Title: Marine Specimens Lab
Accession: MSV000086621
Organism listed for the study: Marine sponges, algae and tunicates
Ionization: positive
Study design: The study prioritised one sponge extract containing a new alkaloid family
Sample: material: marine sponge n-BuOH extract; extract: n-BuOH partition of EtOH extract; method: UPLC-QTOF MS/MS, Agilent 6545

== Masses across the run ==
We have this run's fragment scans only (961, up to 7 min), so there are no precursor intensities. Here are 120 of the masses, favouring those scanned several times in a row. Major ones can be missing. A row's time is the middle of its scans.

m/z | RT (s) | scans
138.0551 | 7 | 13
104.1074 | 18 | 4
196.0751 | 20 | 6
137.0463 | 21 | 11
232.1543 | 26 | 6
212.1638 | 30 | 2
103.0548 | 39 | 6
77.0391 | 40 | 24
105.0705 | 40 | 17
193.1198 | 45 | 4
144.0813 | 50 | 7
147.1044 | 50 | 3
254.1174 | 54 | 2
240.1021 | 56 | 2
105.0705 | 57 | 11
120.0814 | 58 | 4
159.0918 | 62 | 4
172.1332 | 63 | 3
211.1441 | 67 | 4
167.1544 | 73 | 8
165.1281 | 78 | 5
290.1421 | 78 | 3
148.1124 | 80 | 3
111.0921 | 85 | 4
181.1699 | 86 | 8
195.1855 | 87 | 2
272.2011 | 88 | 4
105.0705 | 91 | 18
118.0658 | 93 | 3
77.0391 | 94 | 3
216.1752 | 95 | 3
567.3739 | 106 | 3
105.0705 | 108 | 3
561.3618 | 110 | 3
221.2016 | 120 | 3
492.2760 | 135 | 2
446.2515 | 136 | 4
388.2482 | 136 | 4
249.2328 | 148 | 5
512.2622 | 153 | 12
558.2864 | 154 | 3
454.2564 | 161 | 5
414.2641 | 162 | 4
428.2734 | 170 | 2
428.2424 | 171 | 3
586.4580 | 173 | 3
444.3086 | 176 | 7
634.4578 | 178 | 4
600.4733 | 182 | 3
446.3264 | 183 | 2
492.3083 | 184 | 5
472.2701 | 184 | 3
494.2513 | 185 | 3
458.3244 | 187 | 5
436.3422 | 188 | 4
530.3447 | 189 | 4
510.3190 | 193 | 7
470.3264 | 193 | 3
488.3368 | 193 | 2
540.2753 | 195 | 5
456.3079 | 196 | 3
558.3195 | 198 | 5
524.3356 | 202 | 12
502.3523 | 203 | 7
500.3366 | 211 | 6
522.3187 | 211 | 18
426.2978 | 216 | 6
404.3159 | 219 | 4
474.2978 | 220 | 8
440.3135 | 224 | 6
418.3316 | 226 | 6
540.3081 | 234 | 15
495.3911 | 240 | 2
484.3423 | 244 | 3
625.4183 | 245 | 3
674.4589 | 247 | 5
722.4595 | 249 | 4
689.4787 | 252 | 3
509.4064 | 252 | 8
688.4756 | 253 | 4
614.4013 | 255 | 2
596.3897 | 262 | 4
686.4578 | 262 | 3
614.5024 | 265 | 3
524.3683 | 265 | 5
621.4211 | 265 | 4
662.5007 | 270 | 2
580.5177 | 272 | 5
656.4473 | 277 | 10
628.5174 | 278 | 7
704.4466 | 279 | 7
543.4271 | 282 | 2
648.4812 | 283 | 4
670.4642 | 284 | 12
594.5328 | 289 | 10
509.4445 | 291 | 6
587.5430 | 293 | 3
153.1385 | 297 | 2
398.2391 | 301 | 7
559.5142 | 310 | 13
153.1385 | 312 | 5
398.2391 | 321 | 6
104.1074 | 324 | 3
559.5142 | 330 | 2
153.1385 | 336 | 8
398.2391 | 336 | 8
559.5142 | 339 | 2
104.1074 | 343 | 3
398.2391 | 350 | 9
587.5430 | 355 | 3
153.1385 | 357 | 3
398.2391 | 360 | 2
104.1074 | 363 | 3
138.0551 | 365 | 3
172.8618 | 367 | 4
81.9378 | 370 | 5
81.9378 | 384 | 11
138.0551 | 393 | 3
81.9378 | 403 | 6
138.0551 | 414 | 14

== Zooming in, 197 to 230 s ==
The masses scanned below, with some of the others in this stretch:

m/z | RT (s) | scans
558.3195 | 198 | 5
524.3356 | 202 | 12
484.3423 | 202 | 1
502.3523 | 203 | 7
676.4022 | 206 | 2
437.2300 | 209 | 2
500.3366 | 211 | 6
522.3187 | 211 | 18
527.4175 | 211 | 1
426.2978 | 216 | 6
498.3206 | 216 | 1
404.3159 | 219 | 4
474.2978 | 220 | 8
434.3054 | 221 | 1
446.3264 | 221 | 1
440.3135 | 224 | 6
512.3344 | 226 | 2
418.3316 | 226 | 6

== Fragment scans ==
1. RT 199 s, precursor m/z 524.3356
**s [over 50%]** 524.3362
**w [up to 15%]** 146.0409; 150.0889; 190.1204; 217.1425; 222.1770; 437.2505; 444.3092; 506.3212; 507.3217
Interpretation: C30H47NNaO5+; most likely C30H47NO5 as [M+Na]+. No structure assigned. This ion alone may not settle the call. (p = 0.74).
Peak assignments:
  146.0409: C3H9NNaO4+
  150.0889: C7H13NNaO+
  190.1204: C10H17NNaO+
  217.1425: C11H21O4+
  506.3212: C30H45NNaO4+ loss of H2O
  524.3362: C30H47NNaO5+ precursor

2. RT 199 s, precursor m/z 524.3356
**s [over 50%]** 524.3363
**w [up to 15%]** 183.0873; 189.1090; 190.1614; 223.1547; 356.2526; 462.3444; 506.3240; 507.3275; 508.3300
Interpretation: C30H47NNaO5+; most likely C30H47NO5 as [M+Na]+. No structure assigned. This ion alone may not settle the call. (p = 0.74).
Peak assignments:
  223.1547: C10H23O5+
  506.3240: C30H45NNaO4+ loss of H2O
  524.3363: C30H47NNaO5+ precursor

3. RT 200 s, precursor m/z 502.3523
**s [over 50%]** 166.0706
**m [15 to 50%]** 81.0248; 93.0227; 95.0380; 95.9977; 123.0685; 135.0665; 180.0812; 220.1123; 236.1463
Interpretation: Elutes with scan 1, and the two masses fit one molecule, C30H47NO5, as [M+Na]+ there and [M+H]+ here. The ion is then C30H48NO5+.

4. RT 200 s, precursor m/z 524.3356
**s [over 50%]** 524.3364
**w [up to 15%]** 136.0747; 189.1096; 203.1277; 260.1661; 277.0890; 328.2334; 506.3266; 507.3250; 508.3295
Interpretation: C30H47NNaO5+; most likely C30H47NO5 as [M+Na]+. No structure assigned. This ion alone may not settle the call. (p = 0.75).
Peak assignments:
  136.0747: C8H10NO+
  203.1277: C10H19O4+
  260.1661: C16H22NO2+
  506.3266: C30H45NNaO4+ loss of H2O
  524.3364: C30H47NNaO5+ precursor

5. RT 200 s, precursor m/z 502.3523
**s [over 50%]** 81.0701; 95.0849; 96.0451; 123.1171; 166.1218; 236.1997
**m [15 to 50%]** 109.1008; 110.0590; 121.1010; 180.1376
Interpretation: Elutes with scan 1, and together they fit one molecule, C30H47NO5, as [M+Na]+ there and [M+H]+ here. The ion is then C30H48NO5+.
Peak assignments:
  81.0701: C6H9+
  95.0849: C7H11+
  96.0451: C5H6NO+
  109.1008: C8H13+
  110.0590: C6H8NO+
  121.1010: C9H13+
  123.1171: C9H15+
  166.1218: C10H16NO+
  180.1376: C11H18NO+
  236.1997: C15H26NO+

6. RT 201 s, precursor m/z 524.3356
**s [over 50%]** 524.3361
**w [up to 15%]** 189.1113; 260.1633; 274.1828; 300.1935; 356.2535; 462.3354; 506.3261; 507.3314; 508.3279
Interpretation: C30H47NNaO5+; most likely C30H47NO5 as [M+Na]+. No structure assigned. This ion alone may not settle the call. (p = 0.74).
Peak assignments:
  189.1113: C9H17O4+
  356.2535: C21H35NNaO2+ loss of C9H12O3
  462.3354: C29H45NNaO2+ loss of CH2O3
  506.3261: C30H45NNaO4+ loss of H2O
  524.3361: C30H47NNaO5+ precursor

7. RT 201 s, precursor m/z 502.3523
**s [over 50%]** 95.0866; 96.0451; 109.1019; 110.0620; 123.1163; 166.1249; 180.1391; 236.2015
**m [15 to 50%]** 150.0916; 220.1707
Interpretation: Comes out with scan 1, and the two masses fit one molecule, C30H47NO5, as [M+Na]+ there and [M+H]+ here. The ion is then C30H48NO5+.
Peak assignments:
  95.0866: C7H11+
  96.0451: C5H6NO+
  109.1019: C8H13+
  123.1163: C9H15+
  150.0916: C9H12NO+
  180.1391: C11H18NO+
  220.1707: C14H22NO+
  236.2015: C15H26NO+

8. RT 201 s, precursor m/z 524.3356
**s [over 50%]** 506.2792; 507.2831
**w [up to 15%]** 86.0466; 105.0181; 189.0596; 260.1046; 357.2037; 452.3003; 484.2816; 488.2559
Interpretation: Ion formula probably C30H47NNaO5+. This ion alone may not settle the call.

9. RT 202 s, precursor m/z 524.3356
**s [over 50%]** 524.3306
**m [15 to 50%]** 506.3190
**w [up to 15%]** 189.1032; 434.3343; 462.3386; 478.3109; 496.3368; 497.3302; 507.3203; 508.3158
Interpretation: C30H47NNaO5+; most likely C30H47NO5 as [M+Na]+. No structure assigned. This ion alone may not settle the call. (p = 0.75).
Peak assignments:
  496.3368: C29H47NNaO4+ loss of CO
  506.3190: C30H45NNaO4+ loss of H2O
  524.3306: C30H47NNaO5+ precursor

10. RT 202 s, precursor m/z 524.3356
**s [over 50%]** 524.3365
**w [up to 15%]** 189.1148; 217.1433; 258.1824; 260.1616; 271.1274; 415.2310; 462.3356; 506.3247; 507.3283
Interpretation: C30H47NNaO5+; most likely C30H47NO5 as [M+Na]+. No structure assigned. This ion alone may not settle the call. (p = 0.75).
Peak assignments:
  217.1433: C11H21O4+
  258.1824: C15H25NNaO+
  260.1616: C14H23NNaO2+
  462.3356: C29H45NNaO2+ loss of CH2O3
  506.3247: C30H45NNaO4+ loss of H2O
  524.3365: C30H47NNaO5+ precursor

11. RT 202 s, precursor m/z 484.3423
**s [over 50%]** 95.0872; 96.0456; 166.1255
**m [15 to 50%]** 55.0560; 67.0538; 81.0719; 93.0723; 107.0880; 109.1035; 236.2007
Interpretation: Ion formula probably C30H46NO4+. This ion alone may not settle the call. Much of the strong signal is not assigned to this ion.

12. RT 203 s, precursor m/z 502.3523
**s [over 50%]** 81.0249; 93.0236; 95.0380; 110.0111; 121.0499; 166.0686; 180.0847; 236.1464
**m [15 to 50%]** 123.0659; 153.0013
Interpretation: Appears at about the same time as scan 1, and the two masses fit one molecule, C30H47NO5, as [M+Na]+ there and [M+H]+ here. That would make the ion C30H48NO5+.

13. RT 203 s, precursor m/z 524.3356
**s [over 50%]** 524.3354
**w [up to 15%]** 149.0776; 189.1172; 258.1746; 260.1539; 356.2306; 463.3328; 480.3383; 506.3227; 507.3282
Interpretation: Ion formula probably C30H47NNaO5+. This ion alone may not settle the call. (p = 0.75).
Peak assignments:
  506.3227: C30H45NNaO4+ loss of H2O
  524.3354: C30H47NNaO5+ precursor

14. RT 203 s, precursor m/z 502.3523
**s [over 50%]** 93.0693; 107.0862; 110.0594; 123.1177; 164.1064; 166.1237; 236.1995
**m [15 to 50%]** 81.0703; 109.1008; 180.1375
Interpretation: Elutes with scan 1, and together they fit one molecule, C30H47NO5, as [M+Na]+ there and [M+H]+ here. So this ion is probably C30H48NO5+.
Peak assignments:
  81.0703: C6H9+
  93.0693: C7H9+
  107.0862: C8H11+
  109.1008: C8H13+
  110.0594: C6H8NO+
  123.1177: C9H15+
  164.1064: C10H14NO+
  166.1237: C10H16NO+
  180.1375: C11H18NO+
  236.1995: C15H26NO+

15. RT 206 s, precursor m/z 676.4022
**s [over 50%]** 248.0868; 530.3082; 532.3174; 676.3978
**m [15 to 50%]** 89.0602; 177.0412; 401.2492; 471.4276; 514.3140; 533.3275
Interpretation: Fragments with one fitting formula: 89.0602 C4H9O2+. Formula: undetermined. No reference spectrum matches.

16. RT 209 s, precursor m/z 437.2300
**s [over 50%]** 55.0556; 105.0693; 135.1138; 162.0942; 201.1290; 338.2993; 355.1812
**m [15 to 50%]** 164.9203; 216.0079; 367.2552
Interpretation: Fragments with one fitting formula: 55.0556 C4H7+. Formula: undetermined. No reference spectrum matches.

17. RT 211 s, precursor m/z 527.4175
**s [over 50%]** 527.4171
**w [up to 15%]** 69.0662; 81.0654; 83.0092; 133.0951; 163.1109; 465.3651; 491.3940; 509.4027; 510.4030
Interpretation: Formula: undetermined. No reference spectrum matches.

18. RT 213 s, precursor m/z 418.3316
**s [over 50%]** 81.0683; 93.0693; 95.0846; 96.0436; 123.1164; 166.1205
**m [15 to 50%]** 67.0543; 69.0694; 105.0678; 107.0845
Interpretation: Ion formula probably C26H44NO3+. (p = 0.60).
Peak assignments:
  67.0543: C5H7+
  69.0694: C5H9+
  81.0683: C6H9+
  93.0693: C7H9+
  95.0846: C7H11+
  96.0436: C5H6NO+
  107.0845: C8H11+
  123.1164: C9H15+

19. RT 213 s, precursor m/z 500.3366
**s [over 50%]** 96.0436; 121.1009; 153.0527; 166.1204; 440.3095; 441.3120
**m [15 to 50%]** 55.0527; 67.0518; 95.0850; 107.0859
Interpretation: Fragments with one fitting formula: 107.0859 C8H11+, 55.0527 C4H7+. Formula: undetermined. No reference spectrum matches.

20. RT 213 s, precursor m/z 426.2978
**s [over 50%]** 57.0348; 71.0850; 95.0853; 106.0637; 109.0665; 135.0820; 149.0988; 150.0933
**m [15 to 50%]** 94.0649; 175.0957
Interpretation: Ion formula probably C25H41NNaO3+. This ion alone may not settle the call. (p = 0.72).
Peak assignments:
  57.0348: C3H5O+
  71.0850: C5H11+
  94.0649: C6H8N+
  95.0853: C7H11+

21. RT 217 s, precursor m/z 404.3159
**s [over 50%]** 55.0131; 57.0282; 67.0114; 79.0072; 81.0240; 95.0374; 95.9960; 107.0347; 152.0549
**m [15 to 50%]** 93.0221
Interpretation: Ion formula probably C25H42NO3+. A better scan would help confirm this. Much of the strong signal is not assigned to this ion.

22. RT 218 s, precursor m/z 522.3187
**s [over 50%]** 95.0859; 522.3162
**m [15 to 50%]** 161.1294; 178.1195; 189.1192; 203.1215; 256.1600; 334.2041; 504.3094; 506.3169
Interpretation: Losses from the precursor: H2O to 504.3094. Fragments with one fitting formula: 95.0859 C7H11+. Formula: undetermined. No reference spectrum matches.

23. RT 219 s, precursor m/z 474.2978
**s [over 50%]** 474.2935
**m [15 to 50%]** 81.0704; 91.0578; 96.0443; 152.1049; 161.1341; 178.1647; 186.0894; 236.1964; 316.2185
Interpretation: Fragments with one fitting formula: 81.0704 C6H9+. Formula: undetermined. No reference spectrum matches.

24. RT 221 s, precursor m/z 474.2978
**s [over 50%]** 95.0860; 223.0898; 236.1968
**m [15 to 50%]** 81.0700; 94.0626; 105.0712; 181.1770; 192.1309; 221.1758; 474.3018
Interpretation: Fragments with one fitting formula: 95.0860 C7H11+, 81.0700 C6H9+. Formula: undetermined. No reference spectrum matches.

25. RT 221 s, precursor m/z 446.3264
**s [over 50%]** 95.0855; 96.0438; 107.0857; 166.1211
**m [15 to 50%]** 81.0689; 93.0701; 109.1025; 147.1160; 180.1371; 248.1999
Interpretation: Ion formula probably C27H44NO4+. (p = 0.52).
Peak assignments:
  81.0689: C6H9+
  93.0701: C7H9+
  95.0855: C7H11+
  107.0857: C8H11+
  109.1025: C8H13+
  147.1160: C11H15+
  166.1211: C10H16NO+
  180.1371: C11H18NO+
  248.1999: C16H26NO+ loss of C11H18O3

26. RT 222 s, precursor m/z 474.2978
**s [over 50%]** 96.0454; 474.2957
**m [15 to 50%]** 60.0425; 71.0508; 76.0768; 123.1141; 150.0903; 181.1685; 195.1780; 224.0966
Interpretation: Fragments with one fitting formula: 96.0454 C5H6NO+, 76.0768 C3H10NO+. Formula: undetermined. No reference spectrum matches.

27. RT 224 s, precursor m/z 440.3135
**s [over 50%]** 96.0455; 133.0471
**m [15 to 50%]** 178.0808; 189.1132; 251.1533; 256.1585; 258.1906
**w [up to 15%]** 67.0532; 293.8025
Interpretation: Ion formula probably C26H43NNaO3+. This ion alone may not settle the call.

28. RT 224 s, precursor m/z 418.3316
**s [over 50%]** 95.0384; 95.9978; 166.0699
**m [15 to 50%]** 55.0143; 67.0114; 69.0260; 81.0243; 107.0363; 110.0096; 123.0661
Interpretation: Ion formula probably C26H44NO3+. A better scan would help confirm this. Much of the strong signal is not assigned to this ion.

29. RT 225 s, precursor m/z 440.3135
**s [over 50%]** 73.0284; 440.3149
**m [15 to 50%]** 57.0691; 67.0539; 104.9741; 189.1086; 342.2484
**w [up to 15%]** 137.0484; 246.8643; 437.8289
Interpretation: Ion formula probably C26H43NNaO3+. This ion alone may not settle the call. (p = 0.77).
Peak assignments:
  57.0691: C4H9+
  67.0539: C5H7+
  73.0284: C3H5O2+
  440.3149: C26H43NNaO3+ precursor

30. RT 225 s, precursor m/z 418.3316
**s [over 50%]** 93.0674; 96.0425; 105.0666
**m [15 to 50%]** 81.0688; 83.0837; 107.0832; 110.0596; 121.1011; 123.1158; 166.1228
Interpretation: Ion formula probably C26H44NO3+. A better scan would help confirm this. Much of the strong signal is not assigned to this ion.

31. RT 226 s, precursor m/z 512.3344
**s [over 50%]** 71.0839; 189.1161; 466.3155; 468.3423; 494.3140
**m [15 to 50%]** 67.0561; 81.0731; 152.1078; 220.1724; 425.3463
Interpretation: Losses from the precursor: CO2 to 468.3423. Fragments with one fitting formula: 152.1078 C9H14NO+. Formula: undetermined. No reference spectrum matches.

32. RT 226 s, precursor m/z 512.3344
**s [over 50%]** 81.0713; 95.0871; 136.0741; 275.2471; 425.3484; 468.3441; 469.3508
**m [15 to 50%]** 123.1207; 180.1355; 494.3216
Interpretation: Losses from the precursor: H2O to 494.3216, CO2 to 468.3441. Fragments with one fitting formula: 81.0713 C6H9+. Formula: undetermined. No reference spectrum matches.

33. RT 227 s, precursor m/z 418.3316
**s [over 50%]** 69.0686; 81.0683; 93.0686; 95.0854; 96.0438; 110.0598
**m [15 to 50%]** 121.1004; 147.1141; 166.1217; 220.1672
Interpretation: Ion formula probably C26H44NO3+. (p = 0.81).
Peak assignments:
  69.0686: C5H9+
  81.0683: C6H9+
  93.0686: C7H9+
  95.0854: C7H11+
  96.0438: C5H6NO+
  110.0598: C6H8NO+
  121.1004: C9H13+
  166.1217: C10H16NO+
  220.1672: C14H22NO+ loss of C12H22O2

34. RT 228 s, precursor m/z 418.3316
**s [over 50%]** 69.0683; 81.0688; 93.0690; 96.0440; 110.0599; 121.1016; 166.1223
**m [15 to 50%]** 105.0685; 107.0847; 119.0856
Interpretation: Ion formula probably C26H44NO3+. (p = 0.81).
Peak assignments:
  69.0683: C5H9+
  81.0688: C6H9+
  93.0690: C7H9+
  96.0440: C5H6NO+
  105.0685: C8H9+
  107.0847: C8H11+
  110.0599: C6H8NO+
  119.0856: C9H11+
  121.1016: C9H13+
  166.1223: C10H16NO+

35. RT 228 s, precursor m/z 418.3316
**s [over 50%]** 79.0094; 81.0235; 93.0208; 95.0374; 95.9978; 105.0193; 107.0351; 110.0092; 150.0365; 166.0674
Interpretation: Ion formula probably C26H44NO3+. A better scan would help confirm this. Much of the strong signal is not assigned to this ion.

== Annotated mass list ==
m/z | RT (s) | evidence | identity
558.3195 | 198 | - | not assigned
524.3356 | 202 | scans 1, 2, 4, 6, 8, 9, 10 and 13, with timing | probably [M+Na]+ of the molecule that gives 502.3523 (C30H47NO5)
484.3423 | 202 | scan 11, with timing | probably [M+H-H2O]+ of the molecule that gives 502.3523 (C30H47NO5)
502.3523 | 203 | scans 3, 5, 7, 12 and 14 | probably C30H47NO5 [M+H]+
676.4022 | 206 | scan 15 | not assigned
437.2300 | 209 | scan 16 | not assigned
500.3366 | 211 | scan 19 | not assigned
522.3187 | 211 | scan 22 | not assigned
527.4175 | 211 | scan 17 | not assigned
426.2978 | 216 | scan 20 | tentatively C25H41NNaO3+
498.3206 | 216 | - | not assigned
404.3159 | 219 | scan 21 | tentatively C25H42NO3+ (the spectrum may be mixed)
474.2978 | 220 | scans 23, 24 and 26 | not assigned
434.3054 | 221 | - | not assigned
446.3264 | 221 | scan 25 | tentatively C27H44NO4+
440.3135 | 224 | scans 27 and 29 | tentatively C26H43NNaO3+
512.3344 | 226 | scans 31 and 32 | not assigned
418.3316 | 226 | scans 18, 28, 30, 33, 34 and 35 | tentatively C26H44NO3+

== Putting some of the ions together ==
- At 203 s, 3 masses probably come from one molecule, C30H47NO5: 502.3523 [M+H]+, 524.3356 [M+Na]+ and 484.3423 [M+H-H2O]+.